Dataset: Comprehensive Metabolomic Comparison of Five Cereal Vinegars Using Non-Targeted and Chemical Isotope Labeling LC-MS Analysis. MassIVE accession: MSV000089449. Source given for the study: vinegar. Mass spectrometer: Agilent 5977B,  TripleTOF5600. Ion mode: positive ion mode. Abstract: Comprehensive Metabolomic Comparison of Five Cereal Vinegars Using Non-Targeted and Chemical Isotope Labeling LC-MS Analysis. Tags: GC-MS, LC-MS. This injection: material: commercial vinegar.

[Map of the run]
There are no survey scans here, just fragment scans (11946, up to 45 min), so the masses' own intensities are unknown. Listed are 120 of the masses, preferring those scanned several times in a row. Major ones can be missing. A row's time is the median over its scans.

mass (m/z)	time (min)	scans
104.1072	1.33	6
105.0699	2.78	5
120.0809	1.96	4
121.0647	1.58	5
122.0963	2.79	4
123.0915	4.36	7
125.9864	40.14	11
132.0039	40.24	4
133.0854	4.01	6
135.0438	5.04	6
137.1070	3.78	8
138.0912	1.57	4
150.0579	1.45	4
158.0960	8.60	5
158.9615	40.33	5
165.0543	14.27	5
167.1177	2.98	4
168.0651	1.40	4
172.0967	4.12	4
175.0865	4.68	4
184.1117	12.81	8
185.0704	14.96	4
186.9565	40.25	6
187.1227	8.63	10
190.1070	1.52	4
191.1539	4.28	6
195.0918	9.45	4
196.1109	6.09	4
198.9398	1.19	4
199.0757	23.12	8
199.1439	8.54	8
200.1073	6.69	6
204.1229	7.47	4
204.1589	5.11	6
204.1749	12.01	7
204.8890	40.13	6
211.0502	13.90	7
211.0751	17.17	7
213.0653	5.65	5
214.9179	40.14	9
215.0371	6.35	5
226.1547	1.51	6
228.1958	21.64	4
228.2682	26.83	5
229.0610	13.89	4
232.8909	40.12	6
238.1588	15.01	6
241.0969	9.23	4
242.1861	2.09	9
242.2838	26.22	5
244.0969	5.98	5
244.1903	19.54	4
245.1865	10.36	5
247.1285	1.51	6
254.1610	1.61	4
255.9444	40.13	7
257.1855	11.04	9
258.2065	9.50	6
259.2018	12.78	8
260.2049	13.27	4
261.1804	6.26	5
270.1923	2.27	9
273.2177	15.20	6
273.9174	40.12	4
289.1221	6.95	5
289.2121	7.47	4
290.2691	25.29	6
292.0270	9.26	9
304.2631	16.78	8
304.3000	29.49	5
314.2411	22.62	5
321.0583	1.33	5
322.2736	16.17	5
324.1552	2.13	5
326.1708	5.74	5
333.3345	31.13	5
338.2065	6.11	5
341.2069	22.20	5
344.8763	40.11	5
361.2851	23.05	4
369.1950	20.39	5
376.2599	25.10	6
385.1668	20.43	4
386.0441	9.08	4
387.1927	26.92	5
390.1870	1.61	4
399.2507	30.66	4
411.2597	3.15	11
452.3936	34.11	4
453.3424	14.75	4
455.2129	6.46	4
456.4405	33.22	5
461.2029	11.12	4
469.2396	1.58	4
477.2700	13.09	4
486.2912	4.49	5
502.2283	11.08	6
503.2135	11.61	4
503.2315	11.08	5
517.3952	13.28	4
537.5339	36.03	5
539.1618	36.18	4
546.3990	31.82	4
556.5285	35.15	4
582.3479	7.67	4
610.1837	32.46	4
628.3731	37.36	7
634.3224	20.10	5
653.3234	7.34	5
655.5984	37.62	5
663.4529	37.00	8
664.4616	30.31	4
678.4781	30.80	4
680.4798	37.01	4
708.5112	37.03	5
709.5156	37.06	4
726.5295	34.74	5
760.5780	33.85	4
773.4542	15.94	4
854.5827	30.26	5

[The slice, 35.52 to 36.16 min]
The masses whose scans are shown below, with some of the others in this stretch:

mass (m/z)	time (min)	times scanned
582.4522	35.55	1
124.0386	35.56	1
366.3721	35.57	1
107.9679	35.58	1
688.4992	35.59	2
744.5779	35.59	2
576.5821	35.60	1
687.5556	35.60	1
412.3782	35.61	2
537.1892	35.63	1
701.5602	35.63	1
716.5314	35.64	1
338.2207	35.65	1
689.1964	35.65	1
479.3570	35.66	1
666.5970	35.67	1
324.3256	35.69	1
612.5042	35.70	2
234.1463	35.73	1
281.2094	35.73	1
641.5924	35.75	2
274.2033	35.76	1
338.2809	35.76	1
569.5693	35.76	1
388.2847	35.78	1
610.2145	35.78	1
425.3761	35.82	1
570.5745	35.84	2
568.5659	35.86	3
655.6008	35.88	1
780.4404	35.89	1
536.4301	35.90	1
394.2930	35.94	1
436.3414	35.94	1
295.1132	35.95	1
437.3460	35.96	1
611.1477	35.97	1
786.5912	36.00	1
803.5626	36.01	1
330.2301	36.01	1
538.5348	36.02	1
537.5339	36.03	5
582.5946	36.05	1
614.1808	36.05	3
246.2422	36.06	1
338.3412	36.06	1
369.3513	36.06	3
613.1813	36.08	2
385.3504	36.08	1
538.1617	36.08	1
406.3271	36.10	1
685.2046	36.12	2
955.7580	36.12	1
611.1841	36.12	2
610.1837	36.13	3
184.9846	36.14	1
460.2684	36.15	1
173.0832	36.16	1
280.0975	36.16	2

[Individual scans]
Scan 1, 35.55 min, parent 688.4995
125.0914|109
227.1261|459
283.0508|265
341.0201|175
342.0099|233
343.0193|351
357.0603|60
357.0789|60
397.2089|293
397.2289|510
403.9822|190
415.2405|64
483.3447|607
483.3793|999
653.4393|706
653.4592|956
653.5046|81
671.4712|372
Tentative composition C37H70NO10+. This scan alone may not settle the call.

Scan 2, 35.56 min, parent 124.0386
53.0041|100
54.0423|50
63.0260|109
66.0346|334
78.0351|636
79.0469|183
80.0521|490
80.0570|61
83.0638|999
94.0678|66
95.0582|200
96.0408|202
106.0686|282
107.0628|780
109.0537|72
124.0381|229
Tentative composition C6H6NO2+. This spectrum alone may not be enough to confirm it.

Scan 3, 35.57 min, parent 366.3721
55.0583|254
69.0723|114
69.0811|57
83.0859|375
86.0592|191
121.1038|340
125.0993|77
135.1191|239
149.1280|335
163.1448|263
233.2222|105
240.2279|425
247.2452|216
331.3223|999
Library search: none. No confident formula. Fragments with one fitting formula: 149.1280 C6H17N2O2+, 86.0592 C4H8NO+, 83.0859 C6H11+.

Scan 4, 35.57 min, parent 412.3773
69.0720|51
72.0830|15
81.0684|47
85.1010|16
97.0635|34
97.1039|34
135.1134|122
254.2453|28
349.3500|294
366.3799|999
Composition C25H50NO3+; not identified further. This scan alone may not settle the call. Much of the strong signal is not assigned to this ion.

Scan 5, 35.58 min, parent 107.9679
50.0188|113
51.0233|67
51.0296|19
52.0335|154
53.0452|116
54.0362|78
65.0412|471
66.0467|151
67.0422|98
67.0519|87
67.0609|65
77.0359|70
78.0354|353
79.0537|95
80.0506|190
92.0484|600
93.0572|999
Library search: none. No confident formula.

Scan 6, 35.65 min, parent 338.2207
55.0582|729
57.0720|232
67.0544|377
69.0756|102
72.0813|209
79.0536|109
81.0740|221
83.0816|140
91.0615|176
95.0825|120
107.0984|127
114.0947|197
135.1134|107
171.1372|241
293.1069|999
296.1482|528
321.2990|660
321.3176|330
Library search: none. No confident formula. Fragments with one fitting formula: 72.0813 C4H10N+, 67.0544 C5H7+.

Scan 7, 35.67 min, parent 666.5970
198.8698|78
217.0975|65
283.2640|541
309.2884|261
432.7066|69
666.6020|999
Tentative composition C41H80NO5+. This scan alone may not settle the call.

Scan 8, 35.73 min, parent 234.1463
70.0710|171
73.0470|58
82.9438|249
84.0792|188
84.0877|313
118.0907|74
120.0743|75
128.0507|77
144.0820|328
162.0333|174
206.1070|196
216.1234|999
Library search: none. No confident formula.

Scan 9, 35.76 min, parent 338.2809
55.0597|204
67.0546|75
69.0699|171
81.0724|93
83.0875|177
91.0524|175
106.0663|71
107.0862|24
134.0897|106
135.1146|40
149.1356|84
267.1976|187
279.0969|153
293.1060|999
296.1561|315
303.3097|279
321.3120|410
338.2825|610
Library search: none. No confident formula. Fragments with one fitting formula: 106.0663 C7H8N+, 69.0699 C5H9+, 67.0546 C5H7+.

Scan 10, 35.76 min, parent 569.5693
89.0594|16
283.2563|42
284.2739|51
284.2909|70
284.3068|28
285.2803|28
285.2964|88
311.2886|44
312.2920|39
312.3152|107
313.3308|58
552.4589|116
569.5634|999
Composition C36H74NO3+; not identified further. What was isolated is the M+1 isotope of that ion.

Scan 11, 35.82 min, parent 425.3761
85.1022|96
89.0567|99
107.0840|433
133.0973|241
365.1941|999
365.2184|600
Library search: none. No confident formula. Fragments with one fitting formula: 133.0973 C5H13N2O2+, 85.1022 C6H13+.

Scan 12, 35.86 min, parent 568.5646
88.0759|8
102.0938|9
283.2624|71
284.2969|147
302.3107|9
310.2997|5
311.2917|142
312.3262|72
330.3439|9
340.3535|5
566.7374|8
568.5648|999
Composition C36H74NO3+; not identified further. Estimated probability 0.99. Likely class: Fatty Acyls.
Peaks:
- 283.2624 C18H35O2+
- 284.2969 C18H38NO+
- 312.3262 C20H42NO+
- 568.5648 C36H74NO3+ (precursor)

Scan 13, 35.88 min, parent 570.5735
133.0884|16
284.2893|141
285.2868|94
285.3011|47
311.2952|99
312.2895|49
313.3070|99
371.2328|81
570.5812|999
Tentative composition C36H74NO3+. What was isolated is the M+2 isotope of that ion.

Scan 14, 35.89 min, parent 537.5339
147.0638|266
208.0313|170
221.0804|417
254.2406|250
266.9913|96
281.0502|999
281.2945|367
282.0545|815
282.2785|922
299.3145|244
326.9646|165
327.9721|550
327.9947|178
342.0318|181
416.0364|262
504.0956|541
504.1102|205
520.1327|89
C34H69N2O2+; most likely C34H68N2O2 as [M+H]+. No structure assigned. Much of the strong signal is not assigned to this ion.

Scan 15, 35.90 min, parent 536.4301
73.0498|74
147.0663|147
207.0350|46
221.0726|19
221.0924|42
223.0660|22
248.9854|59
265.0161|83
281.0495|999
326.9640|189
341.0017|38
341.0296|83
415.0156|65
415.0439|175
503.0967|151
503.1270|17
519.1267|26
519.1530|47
Reads as siloxane background ion. Estimated probability 0.95.

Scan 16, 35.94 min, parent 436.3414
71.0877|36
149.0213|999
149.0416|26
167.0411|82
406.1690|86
Tentative composition C26H46NO4+. Much of the strong signal is not assigned to this ion.

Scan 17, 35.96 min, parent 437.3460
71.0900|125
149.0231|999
Tentative composition C26H46NO4+. What was isolated is the M+1 isotope of that ion. Estimated probability 0.83.

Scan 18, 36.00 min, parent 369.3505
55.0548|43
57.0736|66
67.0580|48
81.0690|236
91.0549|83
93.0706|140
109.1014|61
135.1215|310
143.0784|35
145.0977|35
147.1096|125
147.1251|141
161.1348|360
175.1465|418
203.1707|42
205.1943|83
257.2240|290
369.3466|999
Composition C27H45+; not identified further. This scan alone may not settle the call.

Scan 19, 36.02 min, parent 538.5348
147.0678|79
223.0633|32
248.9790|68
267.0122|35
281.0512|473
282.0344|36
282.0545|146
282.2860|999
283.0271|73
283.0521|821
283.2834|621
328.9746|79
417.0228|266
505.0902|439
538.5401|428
Tentative composition C34H69N2O2+. What was isolated is the M+1 isotope of that ion.

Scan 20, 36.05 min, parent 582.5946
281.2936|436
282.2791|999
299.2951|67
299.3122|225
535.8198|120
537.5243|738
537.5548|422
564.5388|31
Tentative composition C36H76N3O2+. This scan alone may not settle the call.

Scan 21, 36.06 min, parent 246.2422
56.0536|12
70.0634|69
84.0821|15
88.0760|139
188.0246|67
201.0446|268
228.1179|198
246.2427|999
Composition C14H32NO2+; not identified further.

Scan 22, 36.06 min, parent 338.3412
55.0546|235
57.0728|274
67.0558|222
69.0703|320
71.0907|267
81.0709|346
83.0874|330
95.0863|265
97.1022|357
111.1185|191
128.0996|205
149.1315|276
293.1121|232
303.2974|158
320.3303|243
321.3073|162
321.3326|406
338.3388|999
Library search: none. No confident formula. Losses from the precursor: H2O to 320.3303. Fragments with one fitting formula: 97.1022 C7H13+, 95.0863 C7H11+, 81.0709 C6H9+, 69.0703 C5H9+, 55.0546 C4H7+.

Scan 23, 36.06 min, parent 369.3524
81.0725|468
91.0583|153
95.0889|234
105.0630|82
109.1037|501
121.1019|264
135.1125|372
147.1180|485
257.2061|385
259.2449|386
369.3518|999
Tentative composition C27H45+.

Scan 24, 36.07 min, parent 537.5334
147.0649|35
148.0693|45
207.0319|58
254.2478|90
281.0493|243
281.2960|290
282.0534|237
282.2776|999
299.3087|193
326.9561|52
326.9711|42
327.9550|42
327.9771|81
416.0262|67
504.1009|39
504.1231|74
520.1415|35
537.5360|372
Tentative composition C34H69N2O2+. This scan alone may not settle the call.

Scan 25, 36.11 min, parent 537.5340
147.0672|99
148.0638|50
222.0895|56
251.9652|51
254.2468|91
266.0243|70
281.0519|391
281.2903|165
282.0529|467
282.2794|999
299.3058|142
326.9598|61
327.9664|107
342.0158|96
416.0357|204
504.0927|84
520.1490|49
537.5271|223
Tentative composition C34H69N2O2+.

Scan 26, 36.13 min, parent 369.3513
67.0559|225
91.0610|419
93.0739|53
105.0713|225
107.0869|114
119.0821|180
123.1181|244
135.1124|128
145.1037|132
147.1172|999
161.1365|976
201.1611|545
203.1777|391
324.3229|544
Tentative composition C27H45+.

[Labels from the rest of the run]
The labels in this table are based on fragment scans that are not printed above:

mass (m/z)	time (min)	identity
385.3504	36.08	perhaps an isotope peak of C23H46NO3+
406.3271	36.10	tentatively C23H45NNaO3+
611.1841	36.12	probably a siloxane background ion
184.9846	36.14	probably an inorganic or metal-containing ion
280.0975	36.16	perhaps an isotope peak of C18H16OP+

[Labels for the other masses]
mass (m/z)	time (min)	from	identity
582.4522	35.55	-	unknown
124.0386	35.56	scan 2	tentatively C6H6NO2+
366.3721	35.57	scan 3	unknown
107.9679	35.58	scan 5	unknown
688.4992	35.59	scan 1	tentatively C37H70NO10+
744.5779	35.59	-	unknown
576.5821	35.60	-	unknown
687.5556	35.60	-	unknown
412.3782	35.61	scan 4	probably C25H50NO3+ (the spectrum may be mixed)
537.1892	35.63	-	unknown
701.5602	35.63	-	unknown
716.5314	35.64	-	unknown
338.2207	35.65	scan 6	unknown
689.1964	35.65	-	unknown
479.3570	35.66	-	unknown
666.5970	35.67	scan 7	tentatively C41H80NO5+
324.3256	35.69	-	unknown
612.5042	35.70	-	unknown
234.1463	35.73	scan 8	unknown
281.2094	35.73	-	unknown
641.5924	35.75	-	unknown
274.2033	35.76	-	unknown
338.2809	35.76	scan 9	unknown
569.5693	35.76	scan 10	perhaps an isotope peak of C36H74NO3+
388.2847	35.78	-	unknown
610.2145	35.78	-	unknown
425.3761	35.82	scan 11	unknown
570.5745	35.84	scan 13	perhaps an isotope peak of C36H74NO3+
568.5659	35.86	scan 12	C36H74NO3+
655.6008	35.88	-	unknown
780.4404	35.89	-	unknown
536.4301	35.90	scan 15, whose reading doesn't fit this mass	unknown
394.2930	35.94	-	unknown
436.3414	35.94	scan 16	tentatively C26H46NO4+ (the spectrum may be mixed)
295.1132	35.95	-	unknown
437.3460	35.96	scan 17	perhaps an isotope peak of C26H46NO4+
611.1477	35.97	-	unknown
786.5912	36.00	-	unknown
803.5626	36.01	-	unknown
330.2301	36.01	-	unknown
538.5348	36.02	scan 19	perhaps an isotope peak of C34H69N2O2+
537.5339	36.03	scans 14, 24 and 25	probably C34H68N2O2 [M+H]+ (the spectrum may be mixed)
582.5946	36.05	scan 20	tentatively C36H76N3O2+
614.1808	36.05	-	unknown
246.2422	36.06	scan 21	probably C14H32NO2+
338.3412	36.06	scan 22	unknown
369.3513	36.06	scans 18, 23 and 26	probably C27H45+
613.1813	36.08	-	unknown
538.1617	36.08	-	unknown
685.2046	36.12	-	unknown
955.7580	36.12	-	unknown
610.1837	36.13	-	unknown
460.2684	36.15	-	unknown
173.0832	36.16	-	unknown